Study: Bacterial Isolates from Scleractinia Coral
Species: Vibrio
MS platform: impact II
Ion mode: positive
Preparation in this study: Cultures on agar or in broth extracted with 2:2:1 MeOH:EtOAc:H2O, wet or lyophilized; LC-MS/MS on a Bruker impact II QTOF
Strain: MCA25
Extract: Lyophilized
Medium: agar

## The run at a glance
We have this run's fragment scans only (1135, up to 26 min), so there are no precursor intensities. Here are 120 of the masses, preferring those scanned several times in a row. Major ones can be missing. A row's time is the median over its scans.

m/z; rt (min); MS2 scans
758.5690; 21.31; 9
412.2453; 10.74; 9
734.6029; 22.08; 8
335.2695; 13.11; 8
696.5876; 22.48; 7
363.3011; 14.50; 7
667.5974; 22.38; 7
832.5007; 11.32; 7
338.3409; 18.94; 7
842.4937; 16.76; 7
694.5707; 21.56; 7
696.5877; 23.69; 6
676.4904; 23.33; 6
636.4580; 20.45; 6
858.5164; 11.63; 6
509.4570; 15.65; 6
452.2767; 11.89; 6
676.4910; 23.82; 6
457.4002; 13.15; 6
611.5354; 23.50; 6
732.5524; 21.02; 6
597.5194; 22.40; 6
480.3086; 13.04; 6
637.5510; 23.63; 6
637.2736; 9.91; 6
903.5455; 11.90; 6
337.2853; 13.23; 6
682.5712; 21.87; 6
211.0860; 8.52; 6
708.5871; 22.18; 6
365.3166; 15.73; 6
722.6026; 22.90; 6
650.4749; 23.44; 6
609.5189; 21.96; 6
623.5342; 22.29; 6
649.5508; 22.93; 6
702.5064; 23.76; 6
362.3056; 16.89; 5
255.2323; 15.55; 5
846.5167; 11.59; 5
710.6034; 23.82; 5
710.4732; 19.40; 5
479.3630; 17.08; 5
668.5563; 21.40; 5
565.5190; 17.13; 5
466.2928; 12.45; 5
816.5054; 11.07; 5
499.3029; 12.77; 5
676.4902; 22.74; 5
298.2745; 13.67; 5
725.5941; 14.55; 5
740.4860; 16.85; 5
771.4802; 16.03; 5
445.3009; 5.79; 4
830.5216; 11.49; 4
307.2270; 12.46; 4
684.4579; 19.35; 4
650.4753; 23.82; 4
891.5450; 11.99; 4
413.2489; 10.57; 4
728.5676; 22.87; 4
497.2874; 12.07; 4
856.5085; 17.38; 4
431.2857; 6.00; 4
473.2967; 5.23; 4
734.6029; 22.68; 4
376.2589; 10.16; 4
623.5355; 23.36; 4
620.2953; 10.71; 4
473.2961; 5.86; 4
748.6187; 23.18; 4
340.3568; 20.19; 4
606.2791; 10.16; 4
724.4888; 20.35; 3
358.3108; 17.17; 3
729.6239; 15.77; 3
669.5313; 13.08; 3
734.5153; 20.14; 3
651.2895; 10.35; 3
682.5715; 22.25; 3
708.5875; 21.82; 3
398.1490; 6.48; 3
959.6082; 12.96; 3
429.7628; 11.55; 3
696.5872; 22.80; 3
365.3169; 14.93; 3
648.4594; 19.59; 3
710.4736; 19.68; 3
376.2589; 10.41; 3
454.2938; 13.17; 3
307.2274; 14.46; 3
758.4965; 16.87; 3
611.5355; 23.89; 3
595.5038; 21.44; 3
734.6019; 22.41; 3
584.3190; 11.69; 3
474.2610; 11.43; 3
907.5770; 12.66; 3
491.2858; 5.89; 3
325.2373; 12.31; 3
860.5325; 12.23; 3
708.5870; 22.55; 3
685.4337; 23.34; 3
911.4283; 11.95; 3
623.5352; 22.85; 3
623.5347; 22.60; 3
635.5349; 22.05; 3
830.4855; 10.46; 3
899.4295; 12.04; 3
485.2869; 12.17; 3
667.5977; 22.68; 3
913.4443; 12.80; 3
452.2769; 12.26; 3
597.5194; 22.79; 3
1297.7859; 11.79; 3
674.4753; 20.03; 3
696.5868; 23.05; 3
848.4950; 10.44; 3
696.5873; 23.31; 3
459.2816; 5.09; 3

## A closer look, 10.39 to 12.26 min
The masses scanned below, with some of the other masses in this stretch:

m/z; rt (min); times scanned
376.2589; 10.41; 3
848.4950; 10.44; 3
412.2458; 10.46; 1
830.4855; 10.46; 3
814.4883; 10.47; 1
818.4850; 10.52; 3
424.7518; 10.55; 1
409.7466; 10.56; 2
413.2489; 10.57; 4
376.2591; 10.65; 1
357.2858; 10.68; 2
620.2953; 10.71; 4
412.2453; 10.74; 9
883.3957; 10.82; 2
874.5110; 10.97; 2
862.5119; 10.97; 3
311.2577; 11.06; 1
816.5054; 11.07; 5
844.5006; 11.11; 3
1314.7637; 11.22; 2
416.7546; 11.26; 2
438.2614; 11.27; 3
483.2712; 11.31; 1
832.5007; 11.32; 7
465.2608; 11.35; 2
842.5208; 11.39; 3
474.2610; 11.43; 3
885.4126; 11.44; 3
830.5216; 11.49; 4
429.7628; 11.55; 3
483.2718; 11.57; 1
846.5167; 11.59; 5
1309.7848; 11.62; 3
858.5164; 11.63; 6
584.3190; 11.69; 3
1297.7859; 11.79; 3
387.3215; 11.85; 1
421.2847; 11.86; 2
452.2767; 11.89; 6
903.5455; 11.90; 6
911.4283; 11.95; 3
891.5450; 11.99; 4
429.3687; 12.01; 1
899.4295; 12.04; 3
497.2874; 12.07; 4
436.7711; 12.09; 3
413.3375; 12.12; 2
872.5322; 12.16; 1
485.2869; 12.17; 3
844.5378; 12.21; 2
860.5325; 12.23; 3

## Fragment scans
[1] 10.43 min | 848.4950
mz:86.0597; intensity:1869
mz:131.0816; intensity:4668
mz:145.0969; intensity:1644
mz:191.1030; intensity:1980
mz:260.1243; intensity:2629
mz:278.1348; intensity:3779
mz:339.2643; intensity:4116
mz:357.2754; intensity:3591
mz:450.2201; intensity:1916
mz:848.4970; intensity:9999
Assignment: Likely formula C38H69N7O14 ([M+H]+, ion C38H70N7O14+).
Assigned peaks:
86.0597 = C4H8NO+
131.0816 = C5H11N2O2+
145.0969 = C6H13N2O2+
339.2643 = C19H35N2O3+
848.4970 = C38H70N7O14+ (precursor)
Chance of each structure for C38H69N7O14 [M+H]+:
CCCCCCCCCCCC(O)CC(=O)NC(CCCN(O)C(C)=O)C(=O)NC(CCCN(O)C(C)=O)C(=O)NC(CO)C(=O)NC(CCCN(O)C(C)=O)C(=O)O (in silico): 20%
something else: 80%

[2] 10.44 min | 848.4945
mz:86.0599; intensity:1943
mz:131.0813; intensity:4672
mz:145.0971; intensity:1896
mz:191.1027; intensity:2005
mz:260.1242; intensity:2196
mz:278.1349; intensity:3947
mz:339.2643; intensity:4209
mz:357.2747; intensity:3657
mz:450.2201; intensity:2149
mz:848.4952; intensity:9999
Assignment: Likely formula C38H69N7O14 ([M+H]+, ion C38H70N7O14+).
Assigned peaks:
86.0599 = C4H8NO+
131.0813 = C5H11N2O2+
145.0971 = C6H13N2O2+
339.2643 = C19H35N2O3+
848.4952 = C38H70N7O14+ (precursor)
Chance of each structure for C38H69N7O14 [M+H]+:
CCCCCCCCCCCC(O)CC(=O)NC(CCCN(O)C(C)=O)C(=O)NC(CCCN(O)C(C)=O)C(=O)NC(CO)C(=O)NC(CCCN(O)C(C)=O)C(=O)O (in silico): 20%
something else: 80%

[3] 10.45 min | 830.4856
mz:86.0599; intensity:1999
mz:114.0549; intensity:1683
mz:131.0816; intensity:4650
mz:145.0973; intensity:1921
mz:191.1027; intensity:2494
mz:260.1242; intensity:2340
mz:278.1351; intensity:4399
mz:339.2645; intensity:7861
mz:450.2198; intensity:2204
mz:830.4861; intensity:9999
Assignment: Elutes with scan 1, and together they fit one molecule, C38H69N7O14, as [M+H]+ there and [M+H-H2O]+ here. Without that clue: Likely Amphibactin S, CCCCCCC=CCCCCCC(=O)NC(CCCN(O)C(C)=O)C(=O)NC(CCCN(O)C(C)=O)C(=O)NC(CO)C(=O)NC(CCCN(O)C(C)=O)C(=O)O or a close isomer (C38H67N7O13, [M+H]+). Likely class: Carboxylic acids and derivatives.
Assigned peaks:
86.0599 = C4H8NO+
114.0549 = C5H8NO2+
131.0816 = C5H11N2O2+
145.0973 = C6H13N2O2+
339.2645 = C19H35N2O3+
830.4861 = C38H68N7O13+ (precursor)

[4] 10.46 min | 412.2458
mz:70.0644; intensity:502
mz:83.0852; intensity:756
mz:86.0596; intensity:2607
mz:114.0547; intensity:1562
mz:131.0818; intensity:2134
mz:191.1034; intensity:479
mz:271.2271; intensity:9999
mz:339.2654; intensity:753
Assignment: lysophosphatidylethanolamine; LPE 13:0; C18H38NO7P; [M+H]+.
Assigned peaks:
70.0644 = C4H8N+
83.0852 = C6H11+
86.0596 = C4H8NO+
114.0547 = C5H8NO2+
271.2271 = C16H31O3+ (C2H8NO4P lost)

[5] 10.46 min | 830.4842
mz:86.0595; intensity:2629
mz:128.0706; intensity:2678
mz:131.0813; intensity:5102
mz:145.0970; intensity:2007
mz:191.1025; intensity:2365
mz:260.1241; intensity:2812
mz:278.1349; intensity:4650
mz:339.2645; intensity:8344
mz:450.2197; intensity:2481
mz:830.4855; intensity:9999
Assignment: Appears at about the same time as scan 1, and the two masses fit one molecule, C38H69N7O14, as [M+H]+ there and [M+H-H2O]+ here. Going by this scan only: Likely Amphibactin S, CCCCCCC=CCCCCCC(=O)NC(CCCN(O)C(C)=O)C(=O)NC(CCCN(O)C(C)=O)C(=O)NC(CO)C(=O)NC(CCCN(O)C(C)=O)C(=O)O or a close isomer (C38H67N7O13, [M+H]+). Likely class: Carboxylic acids and derivatives.
Assigned peaks:
86.0595 = C4H8NO+
128.0706 = C6H10NO2+
131.0813 = C5H11N2O2+
145.0970 = C6H13N2O2+
339.2645 = C19H35N2O3+
830.4855 = C38H68N7O13+ (precursor)

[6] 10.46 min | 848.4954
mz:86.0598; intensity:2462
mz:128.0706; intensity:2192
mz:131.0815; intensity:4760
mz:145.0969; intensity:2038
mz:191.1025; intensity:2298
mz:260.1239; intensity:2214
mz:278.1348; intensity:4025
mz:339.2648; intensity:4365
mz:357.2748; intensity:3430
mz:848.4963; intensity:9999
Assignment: Likely formula C38H69N7O14 ([M+H]+, ion C38H70N7O14+).
Assigned peaks:
86.0598 = C4H8NO+
128.0706 = C6H10NO2+
131.0815 = C5H11N2O2+
145.0969 = C6H13N2O2+
339.2648 = C19H35N2O3+
848.4963 = C38H70N7O14+ (precursor)
Chance of each structure for C38H69N7O14 [M+H]+:
CCCCCCCCCCCC(O)CC(=O)NC(CCCN(O)C(C)=O)C(=O)NC(CCCN(O)C(C)=O)C(=O)NC(CO)C(=O)NC(CCCN(O)C(C)=O)C(=O)O (in silico): 20%
something else: 80%

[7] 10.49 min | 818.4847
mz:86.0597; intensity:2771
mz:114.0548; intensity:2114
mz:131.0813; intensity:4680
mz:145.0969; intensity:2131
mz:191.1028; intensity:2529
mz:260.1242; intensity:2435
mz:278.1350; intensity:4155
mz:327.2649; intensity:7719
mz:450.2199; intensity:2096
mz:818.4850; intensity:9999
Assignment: Likely formula C37H67N7O13 ([M+H]+, ion C37H68N7O13+). Likely class: Carboxylic acids and derivatives.
Assigned peaks:
86.0597 = C4H8NO+
114.0548 = C5H8NO2+
131.0813 = C5H11N2O2+
145.0969 = C6H13N2O2+
327.2649 = C18H35N2O3+
818.4850 = C37H68N7O13+ (precursor)
Chance of each structure for C37H67N7O13 [M+H]+:
CC(=O)N(O)CCCC(NC(=O)C(CO)NC(=O)C(CCCN(O)C(C)=O)NC(=O)C(CCCN(O)C(C)=O)NC(=O)CCCCCCCCCC(C)C)C(=O)O (in silico): 11%
CCCCCCCCCCCCC(=O)NC(CCCN(O)C(C)=O)C(=O)NC(CCCN(O)C(C)=O)C(=O)NC(CO)C(=O)NC(CCCN(O)C(C)=O)C(=O)O (in silico): 6%
CCC(C)CCCCCCCCC(=O)NC(CCCN(O)C(C)=O)C(=O)NC(CCCN(O)C(C)=O)C(=O)NC(CO)C(=O)NC(CCCN(O)C(C)=O)C(=O)O (in silico): 3%
something else: 80%

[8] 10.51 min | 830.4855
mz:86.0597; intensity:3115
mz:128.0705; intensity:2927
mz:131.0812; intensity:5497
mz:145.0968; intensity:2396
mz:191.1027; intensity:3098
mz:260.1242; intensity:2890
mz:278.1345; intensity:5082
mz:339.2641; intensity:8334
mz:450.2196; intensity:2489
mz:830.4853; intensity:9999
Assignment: Comes out with scan 1, and together they fit one molecule, C38H69N7O14, as [M+H]+ there and [M+H-H2O]+ here. Going by this scan only: Likely Amphibactin S, CCCCCCC=CCCCCCC(=O)NC(CCCN(O)C(C)=O)C(=O)NC(CCCN(O)C(C)=O)C(=O)NC(CO)C(=O)NC(CCCN(O)C(C)=O)C(=O)O or a close isomer (C38H67N7O13, [M+H]+). Likely class: Carboxylic acids and derivatives.
Assigned peaks:
86.0597 = C4H8NO+
128.0705 = C6H10NO2+
131.0812 = C5H11N2O2+
145.0968 = C6H13N2O2+
339.2641 = C19H35N2O3+
830.4853 = C38H68N7O13+ (precursor)

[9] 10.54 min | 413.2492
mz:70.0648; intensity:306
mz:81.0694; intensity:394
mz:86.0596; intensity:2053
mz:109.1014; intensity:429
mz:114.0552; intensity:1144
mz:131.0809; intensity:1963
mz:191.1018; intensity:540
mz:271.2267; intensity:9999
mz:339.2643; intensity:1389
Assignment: Likely the lipid LPE 13:0 (C18H38NO7P, [M+H]+). The selected precursor is its M+1 isotope peak.

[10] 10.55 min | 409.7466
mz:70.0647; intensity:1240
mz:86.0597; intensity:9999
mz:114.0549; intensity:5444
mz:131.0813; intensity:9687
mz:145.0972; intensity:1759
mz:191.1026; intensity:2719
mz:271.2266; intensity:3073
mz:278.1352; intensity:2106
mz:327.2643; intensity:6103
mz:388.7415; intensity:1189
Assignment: By mass alone: 114.0549 C5H8NO2+, 86.0597 C4H8NO+, 70.0647 C4H8N+.

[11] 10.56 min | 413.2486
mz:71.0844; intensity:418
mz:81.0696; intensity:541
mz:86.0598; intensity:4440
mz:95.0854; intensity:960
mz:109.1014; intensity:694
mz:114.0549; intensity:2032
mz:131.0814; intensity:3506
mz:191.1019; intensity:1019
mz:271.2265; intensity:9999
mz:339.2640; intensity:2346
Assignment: Likely the lipid LPE 13:0 (C18H38NO7P, [M+H]+). The selected precursor is its M+1 isotope peak.

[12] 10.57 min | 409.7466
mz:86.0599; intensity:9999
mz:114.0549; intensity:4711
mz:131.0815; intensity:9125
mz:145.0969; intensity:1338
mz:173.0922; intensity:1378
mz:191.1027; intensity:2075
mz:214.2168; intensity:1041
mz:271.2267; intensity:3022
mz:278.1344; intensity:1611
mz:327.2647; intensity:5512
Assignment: By mass alone: 114.0549 C5H8NO2+, 86.0599 C4H8NO+.

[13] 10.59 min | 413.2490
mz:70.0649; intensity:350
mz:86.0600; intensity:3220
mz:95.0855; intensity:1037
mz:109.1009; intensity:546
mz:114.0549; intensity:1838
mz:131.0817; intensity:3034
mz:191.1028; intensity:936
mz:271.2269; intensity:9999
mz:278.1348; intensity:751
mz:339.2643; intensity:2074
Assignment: Likely the lipid LPE 13:0 (C18H38NO7P, [M+H]+). The selected precursor is its M+1 isotope peak.

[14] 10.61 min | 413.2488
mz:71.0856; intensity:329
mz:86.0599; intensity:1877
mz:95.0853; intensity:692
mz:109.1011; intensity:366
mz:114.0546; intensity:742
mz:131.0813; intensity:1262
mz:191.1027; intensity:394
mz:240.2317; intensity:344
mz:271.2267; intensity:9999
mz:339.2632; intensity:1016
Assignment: Likely the lipid LPE 13:0 (C18H38NO7P, [M+H]+). The selected precursor is its M+1 isotope peak.

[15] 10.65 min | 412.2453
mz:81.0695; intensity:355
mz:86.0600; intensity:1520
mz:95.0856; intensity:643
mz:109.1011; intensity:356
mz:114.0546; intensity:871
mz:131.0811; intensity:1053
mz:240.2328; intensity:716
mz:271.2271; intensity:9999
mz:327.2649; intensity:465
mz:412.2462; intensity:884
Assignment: Lipid: LPE 13:0 (C18H38NO7P, [M+H]+).
Assigned peaks:
86.0600 = C4H8NO+
95.0856 = C7H11+
114.0546 = C5H8NO2+
240.2328 = C15H30NO+ (C3H9O6P lost)
271.2271 = C16H31O3+ (C2H8NO4P lost)
412.2462 = C18H39NO7P+ (precursor)

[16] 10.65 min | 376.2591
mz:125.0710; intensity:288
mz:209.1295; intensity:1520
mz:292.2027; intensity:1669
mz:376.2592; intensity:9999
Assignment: Tentatively CC(C)(C)C(=O)Nc1cc(NC(=O)C(C)(C)C)cc(NC(=O)C(C)(C)C)c1 (C21H33N3O3, [M+H]+).
Assigned peaks:
125.0710 = C6H9N2O+
209.1295 = C11H17N2O2+ (C10H17NO lost)
292.2027 = C16H26N3O2+ (C5H8O lost)
376.2592 = C21H34N3O3+ (precursor)
Chance of each structure for C21H33N3O3 [M+H]+:
CC(C)(C)C(=O)Nc1cc(NC(=O)C(C)(C)C)cc(NC(=O)C(C)(C)C)c1: 53%
N-[3,5-bis(3-methylbutanoylamino)phenyl]-3-methylbutanamide, CC(C)CC(=O)Nc1cc(NC(=O)CC(C)C)cc(NC(=O)CC(C)C)c1: 12%
something else: 35%

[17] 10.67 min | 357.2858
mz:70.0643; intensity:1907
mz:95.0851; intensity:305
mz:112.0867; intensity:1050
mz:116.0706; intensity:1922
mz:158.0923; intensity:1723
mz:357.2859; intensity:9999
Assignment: Likely formula C18H36N4O3 ([M+H]+, ion C18H37N4O3+).
Assigned peaks:
70.0643 = C4H8N+
95.0851 = C7H11+
112.0867 = C5H10N3+
116.0706 = C5H10NO2+
158.0923 = C6H12N3O2+ (C12H25NO lost)
357.2859 = C18H37N4O3+ (precursor)

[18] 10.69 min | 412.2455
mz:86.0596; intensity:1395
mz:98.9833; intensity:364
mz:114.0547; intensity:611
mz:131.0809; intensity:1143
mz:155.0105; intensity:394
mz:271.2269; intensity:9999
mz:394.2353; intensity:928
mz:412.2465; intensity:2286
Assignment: Fragments are those of a lysophosphatidylethanolamine. Mass fits LPE 13:0, C18H38NO7P, as [M+H]+.
Assigned peaks:
86.0596 = C4H8NO+
114.0547 = C5H8NO2+
271.2269 = C16H31O3+ (C2H8NO4P lost)
394.2353 = C18H37NO6P+ (H2O lost)
412.2465 = C18H39NO7P+ (precursor)

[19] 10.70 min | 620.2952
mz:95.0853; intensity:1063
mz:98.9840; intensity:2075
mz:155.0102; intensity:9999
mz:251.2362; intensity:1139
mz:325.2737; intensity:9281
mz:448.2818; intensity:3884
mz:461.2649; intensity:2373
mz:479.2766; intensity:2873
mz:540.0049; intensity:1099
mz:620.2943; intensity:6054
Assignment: Precursor loses C2H8NO4P to 479.2766. By mass alone: 95.0853 C7H11+.

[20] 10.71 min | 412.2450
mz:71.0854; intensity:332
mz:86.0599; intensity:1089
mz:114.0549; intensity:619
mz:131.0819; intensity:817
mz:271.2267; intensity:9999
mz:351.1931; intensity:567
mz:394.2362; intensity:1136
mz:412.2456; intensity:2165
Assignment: lysophosphatidylethanolamine; LPE 13:0; C18H38NO7P; [M+H]+. Branching and the place of the chain on the backbone are not determined.
Assigned peaks:
86.0599 = C4H8NO+
114.0549 = C5H8NO2+
271.2267 = C16H31O3+ (C2H8NO4P lost)
351.1931 = C16H32O6P+ (C2H7NO lost)
394.2362 = C18H37NO6P+ (H2O lost)
412.2456 = C18H39NO7P+ (precursor)

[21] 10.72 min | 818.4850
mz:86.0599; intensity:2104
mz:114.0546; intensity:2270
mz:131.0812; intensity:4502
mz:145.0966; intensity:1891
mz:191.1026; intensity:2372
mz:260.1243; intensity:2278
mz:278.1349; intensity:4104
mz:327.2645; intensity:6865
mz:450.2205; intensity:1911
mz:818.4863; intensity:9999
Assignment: Likely formula C37H67N7O13 ([M+H]+, ion C37H68N7O13+). Likely class: Carboxylic acids and derivatives.
Assigned peaks:
86.0599 = C4H8NO+
114.0546 = C5H8NO2+
131.0812 = C5H11N2O2+
145.0966 = C6H13N2O2+
327.2645 = C18H35N2O3+
818.4863 = C37H68N7O13+ (precursor)
Chance of each structure for C37H67N7O13 [M+H]+:
CC(=O)N(O)CCCC(NC(=O)C(CO)NC(=O)C(CCCN(O)C(C)=O)NC(=O)C(CCCN(O)C(C)=O)NC(=O)CCCCCCCCCC(C)C)C(=O)O (in silico): 11%
CCCCCCCCCCCCC(=O)NC(CCCN(O)C(C)=O)C(=O)NC(CCCN(O)C(C)=O)C(=O)NC(CO)C(=O)NC(CCCN(O)C(C)=O)C(=O)O (in silico): 6%
CCC(C)CCCCCCCCC(=O)NC(CCCN(O)C(C)=O)C(=O)NC(CCCN(O)C(C)=O)C(=O)NC(CO)C(=O)NC(CCCN(O)C(C)=O)C(=O)O (in silico): 3%
something else: 80%

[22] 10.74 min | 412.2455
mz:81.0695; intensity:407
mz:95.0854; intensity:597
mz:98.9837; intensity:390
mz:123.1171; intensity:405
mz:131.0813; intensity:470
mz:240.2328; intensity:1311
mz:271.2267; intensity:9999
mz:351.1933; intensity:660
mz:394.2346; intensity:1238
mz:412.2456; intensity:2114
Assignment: Lipid: LPE 13:0 (C18H38NO7P, [M+H]+). Branching and the place of the chain on the backbone are not determined.
Assigned peaks:
81.0695 = C6H9+
95.0854 = C7H11+
123.1171 = C9H15+
240.2328 = C15H30NO+ (C3H9O6P lost)
271.2267 = C16H31O3+ (C2H8NO4P lost)
351.1933 = C16H32O6P+ (C2H7NO lost)
394.2346 = C18H37NO6P+ (H2O lost)
412.2456 = C18H39NO7P+ (precursor)

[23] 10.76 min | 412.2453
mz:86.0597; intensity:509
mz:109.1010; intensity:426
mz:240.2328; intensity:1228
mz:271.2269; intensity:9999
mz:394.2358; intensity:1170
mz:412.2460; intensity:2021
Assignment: [M+H]+ of LPE 13:0, C18H38NO7P (rule-based lipid annotation).
Assigned peaks:
86.0597 = C4H8NO+
109.1010 = C8H13+
240.2328 = C15H30NO+ (C3H9O6P lost)
271.2269 = C16H31O3+ (C2H8NO4P lost)
394.2358 = C18H37NO6P+ (H2O lost)
412.2460 = C18H39NO7P+ (precursor)

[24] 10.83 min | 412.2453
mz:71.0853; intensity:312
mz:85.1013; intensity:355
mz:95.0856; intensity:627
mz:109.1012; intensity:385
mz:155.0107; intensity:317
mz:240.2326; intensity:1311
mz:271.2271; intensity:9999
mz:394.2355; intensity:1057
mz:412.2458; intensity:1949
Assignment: Fragments are those of a lysophosphatidylethanolamine. Mass fits LPE 13:0, C18H38NO7P, as [M+H]+.
Assigned peaks:
95.0856 = C7H11+
240.2326 = C15H30NO+ (C3H9O6P lost)
271.2271 = C16H31O3+ (C2H8NO4P lost)
394.2355 = C18H37NO6P+ (H2O lost)
412.2458 = C18H39NO7P+ (precursor)

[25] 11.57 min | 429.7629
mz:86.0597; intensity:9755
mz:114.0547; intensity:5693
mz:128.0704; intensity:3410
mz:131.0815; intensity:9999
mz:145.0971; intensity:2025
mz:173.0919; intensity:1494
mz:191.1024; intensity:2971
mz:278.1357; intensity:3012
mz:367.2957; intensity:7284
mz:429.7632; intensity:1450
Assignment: By mass alone: 114.0547 C5H8NO2+, 86.0597 C4H8NO+.

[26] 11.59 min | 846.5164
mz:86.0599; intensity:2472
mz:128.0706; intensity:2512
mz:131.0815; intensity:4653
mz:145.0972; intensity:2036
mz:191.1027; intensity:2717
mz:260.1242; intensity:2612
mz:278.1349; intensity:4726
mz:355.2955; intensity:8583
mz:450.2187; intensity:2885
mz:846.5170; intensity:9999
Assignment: Likely formula C39H71N7O13 ([M+H]+, ion C39H72N7O13+). Likely class: Carboxylic acids and derivatives.
Assigned peaks:
86.0599 = C4H8NO+
128.0706 = C6H10NO2+
131.0815 = C5H11N2O2+
145.0972 = C6H13N2O2+
355.2955 = C20H39N2O3+
846.5170 = C39H72N7O13+ (precursor)
Chance of each structure for C39H71N7O13 [M+H]+:
CCCCCCCCCCCCCCC(=O)NC(CCCN(O)C(C)=O)C(=O)NC(CCCN(O)C(C)=O)C(=O)NC(CO)C(=O)NC(CCCN(O)C(C)=O)C(=O)O (in silico): 11%
CC(=O)N(O)CCCC(NC(=O)C(CO)NC(=O)C(CCCN(O)C(C)=O)NC(=O)C(CCCN(O)C(C)=O)NC(=O)CCCCCCCCCCCC(C)C)C(=O)O (in silico): 6%
CCC(C)CCCCCCCCCCC(=O)NC(CCCN(O)C(C)=O)C(=O)NC(CCCN(O)C(C)=O)C(=O)NC(CO)C(=O)NC(CCCN(O)C(C)=O)C(=O)O (in silico): 3%
something else: 80%

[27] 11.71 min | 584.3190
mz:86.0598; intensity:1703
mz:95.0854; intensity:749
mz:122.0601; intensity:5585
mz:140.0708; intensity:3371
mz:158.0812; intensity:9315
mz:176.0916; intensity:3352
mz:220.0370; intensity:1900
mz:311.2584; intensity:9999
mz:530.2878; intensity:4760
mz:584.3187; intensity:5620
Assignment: Likely formula C26H50NO11P ([M+H]+, ion C26H51NO11P+).
Assigned peaks:
86.0598 = C4H8NO+
95.0854 = C7H11+
122.0601 = C7H8NO+
140.0708 = C7H10NO2+
158.0812 = C7H12NO3+
176.0916 = C7H14NO4+
220.0370 = C7H11NO5P+
311.2584 = C19H35O3+
530.2878 = C26H45NO8P+ (3 H2O lost)
584.3187 = C26H51NO11P+ (precursor)

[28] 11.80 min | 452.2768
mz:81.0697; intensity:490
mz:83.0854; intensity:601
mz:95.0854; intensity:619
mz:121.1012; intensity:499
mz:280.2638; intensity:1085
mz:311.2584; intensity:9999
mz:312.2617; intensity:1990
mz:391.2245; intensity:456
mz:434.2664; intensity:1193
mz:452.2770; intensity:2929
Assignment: [M+H]+ of LPE 16:1, C21H42NO7P (rule-based lipid annotation).
Assigned peaks:
81.0697 = C6H9+
83.0854 = C6H11+
95.0854 = C7H11+
121.1012 = C9H13+
280.2638 = C18H34NO+ (C3H9O6P lost)
311.2584 = C19H35O3+ (C2H8NO4P lost)
391.2245 = C19H36O6P+ (C2H7NO lost)
434.2664 = C21H41NO6P+ (H2O lost)
452.2770 = C21H43NO7P+ (precursor)

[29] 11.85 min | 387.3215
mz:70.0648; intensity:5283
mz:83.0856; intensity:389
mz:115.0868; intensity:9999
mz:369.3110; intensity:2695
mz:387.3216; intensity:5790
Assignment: [M+H]+ of C21H42N2O4; a weak lead is 3-hydroxyhexadecanoyl ornithine, CCCCCCCCCCCCCC(O)CC(=O)NC(CCCN)C(=O)O or something close to it.
Assigned peaks:
70.0648 = C4H8N+
115.0868 = C5H11N2O+
369.3110 = C21H41N2O3+ (H2O lost)
387.3216 = C21H43N2O4+ (precursor)

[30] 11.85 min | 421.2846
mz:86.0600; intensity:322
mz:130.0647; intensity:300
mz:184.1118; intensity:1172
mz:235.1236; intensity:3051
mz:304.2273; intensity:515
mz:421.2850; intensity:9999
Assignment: Tentative composition C27H37N2O2+.
Assigned peaks:
86.0600 = C4H8NO+
130.0647 = C9H8N+
184.1118 = C13H14N+
235.1236 = C16H15N2+ (C11H22O2 lost)
304.2273 = C19H30NO2+ (C8H7N lost)
421.2850 = C27H37N2O2+ (precursor)

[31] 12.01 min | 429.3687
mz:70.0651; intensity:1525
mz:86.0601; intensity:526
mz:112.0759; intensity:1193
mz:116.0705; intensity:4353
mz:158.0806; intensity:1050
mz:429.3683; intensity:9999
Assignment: Likely formula C24H48N2O4 ([M+H]+, ion C24H49N2O4+).
Assigned peaks:
70.0651 = C4H8N+
86.0601 = C4H8NO+
112.0759 = C6H10NO+
116.0705 = C5H10NO2+
158.0806 = C7H12NO3+
429.3683 = C24H49N2O4+ (precursor)
Chance of each structure for C24H48N2O4 [M+H]+:
CCCCCCCCCCCCCCCCC(O)CC(=O)NC(CCCN)C(=O)O (in silico): 13%
CCCCCCCCCCCCCCCCOC(=O)CN(C)CCN(C)CC(=O)O: 3%
something else: 84%

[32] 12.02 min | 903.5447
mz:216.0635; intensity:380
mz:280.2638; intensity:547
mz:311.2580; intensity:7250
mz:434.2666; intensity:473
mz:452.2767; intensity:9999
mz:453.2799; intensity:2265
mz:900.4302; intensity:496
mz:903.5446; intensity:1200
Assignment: This mass peaks at the same time as that of scan 28, and the two masses fit one molecule, C21H42NO7P, as [M+H]+ there and [2M+H]+ here. That would make the ion C42H85N2O14P2+.
Assigned peaks:
280.2638 = C18H34NO+
311.2580 = C19H35O3+
903.5446 = C42H85N2O14P2+ (precursor)

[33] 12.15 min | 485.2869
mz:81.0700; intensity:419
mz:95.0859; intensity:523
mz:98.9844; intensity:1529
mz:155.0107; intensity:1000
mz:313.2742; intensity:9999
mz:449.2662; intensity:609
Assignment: A weak lead: LPG 16:0, C22H45O9P, [M+H]+.
Assigned peaks:
81.0700 = C6H9+
95.0859 = C7H11+
98.9844 = H4O4P+
155.0107 = C3H8O5P+
313.2742 = C19H37O3+ (C3H9O6P lost)
449.2662 = C22H42O7P+ (2 H2O lost)

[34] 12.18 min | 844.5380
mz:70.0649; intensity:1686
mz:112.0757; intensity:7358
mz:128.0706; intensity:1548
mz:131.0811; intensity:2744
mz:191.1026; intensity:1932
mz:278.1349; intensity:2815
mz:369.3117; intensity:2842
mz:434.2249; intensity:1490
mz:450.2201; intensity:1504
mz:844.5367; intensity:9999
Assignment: By mass alone: 70.0649 C4H8N+. Often a marker: 70.0649 (proline immonium); isomers are possible.

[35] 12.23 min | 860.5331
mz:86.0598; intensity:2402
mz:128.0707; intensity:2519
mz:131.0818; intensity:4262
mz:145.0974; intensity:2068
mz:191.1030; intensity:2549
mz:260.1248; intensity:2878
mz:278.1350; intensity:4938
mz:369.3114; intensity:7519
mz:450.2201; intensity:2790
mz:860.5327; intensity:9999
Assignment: Likely formula C40H73N7O13 ([M+H]+, ion C40H74N7O13+).
Assigned peaks:
86.0598 = C4H8NO+
128.0707 = C6H10NO2+
131.0818 = C5H11N2O2+
145.0974 = C6H13N2O2+
369.3114 = C21H41N2O3+
860.5327 = C40H74N7O13+ (precursor)
Chance of each structure for C40H73N7O13 [M+H]+:
CCCCCCCCCCCCCCCC(=O)NC(CCCN(O)C(C)=O)C(=O)NC(CCCN(O)C(C)=O)C(=O)NC(CO)C(=O)NC(CCCN(O)C(C)=O)C(=O)O (in silico): 20%
something else: 80%

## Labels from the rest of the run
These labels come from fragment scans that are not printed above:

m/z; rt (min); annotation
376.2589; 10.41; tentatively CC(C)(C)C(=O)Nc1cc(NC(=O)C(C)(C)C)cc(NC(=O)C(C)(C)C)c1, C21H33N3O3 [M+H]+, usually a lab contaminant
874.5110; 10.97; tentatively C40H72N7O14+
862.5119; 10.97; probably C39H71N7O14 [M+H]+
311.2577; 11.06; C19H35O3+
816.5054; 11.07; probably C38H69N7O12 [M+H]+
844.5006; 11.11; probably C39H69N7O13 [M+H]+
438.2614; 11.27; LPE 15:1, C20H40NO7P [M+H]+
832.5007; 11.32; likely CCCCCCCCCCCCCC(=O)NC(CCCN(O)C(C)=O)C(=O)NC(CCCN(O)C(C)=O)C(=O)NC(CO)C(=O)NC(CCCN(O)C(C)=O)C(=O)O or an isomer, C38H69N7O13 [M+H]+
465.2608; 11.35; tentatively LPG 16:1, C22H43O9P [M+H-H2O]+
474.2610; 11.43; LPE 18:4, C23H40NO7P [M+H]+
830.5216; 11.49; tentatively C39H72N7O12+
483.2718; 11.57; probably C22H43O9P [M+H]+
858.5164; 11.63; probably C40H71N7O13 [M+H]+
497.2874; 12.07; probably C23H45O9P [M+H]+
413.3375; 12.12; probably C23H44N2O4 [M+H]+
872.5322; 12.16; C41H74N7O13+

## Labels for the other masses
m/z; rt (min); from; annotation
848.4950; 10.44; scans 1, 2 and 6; probably C38H69N7O14 [M+H]+
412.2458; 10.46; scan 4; LPE 13:0, C18H38NO7P [M+H]+
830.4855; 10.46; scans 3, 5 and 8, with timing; likely Amphibactin S or an isomer, C38H67N7O13 [M+H]+, though it may just be [M+H-H2O]+ of the molecule that gives 848.4950 (C38H69N7O14)
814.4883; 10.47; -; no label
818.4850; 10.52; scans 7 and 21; probably C37H67N7O13 [M+H]+
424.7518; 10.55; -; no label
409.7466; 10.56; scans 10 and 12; no label
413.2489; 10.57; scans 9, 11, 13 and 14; perhaps an isotope peak of C18H39NO7P+
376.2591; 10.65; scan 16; tentatively CC(C)(C)C(=O)Nc1cc(NC(=O)C(C)(C)C)cc(NC(=O)C(C)(C)C)c1, C21H33N3O3 [M+H]+, usually a lab contaminant
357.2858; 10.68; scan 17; probably C18H36N4O3 [M+H]+
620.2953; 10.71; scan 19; no label
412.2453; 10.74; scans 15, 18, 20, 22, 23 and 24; LPE 13:0, C18H38NO7P [M+H]+
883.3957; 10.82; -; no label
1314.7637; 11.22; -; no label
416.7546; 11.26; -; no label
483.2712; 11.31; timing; probably [M+H]+ of the molecule that gives 465.2608 (tentatively LPG 16:1)
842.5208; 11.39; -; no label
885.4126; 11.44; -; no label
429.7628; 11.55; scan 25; no label
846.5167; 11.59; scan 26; probably C39H71N7O13 [M+H]+
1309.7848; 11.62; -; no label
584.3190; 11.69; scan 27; probably C26H50NO11P [M+H]+
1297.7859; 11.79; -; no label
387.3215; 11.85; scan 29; tentatively 3-hydroxyhexadecanoyl ornithine or an isomer, C21H42N2O4 [M+H]+
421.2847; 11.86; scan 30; tentatively C27H37N2O2+
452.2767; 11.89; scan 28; LPE 16:1, C21H42NO7P [M+H]+
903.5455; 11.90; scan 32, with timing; probably [2M+H]+ of the molecule that gives 452.2767 (LPE 16:1)
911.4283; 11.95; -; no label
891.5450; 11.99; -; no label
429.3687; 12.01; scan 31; probably C24H48N2O4 [M+H]+
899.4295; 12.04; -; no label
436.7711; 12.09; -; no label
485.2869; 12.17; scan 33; tentatively LPG 16:0, C22H45O9P [M+H]+
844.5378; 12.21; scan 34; no label
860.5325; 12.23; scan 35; probably C40H73N7O13 [M+H]+

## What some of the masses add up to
- At 11.35 min, 2 masses probably come from one molecule, tentatively LPG 16:1 (C22H43O9P): 465.2608 [M+H-H2O]+ and 483.2712 [M+H]+.
- At 11.89 min, 2 masses probably come from one molecule, LPE 16:1 (C21H42NO7P): 452.2767 [M+H]+ and 903.5455 [2M+H]+.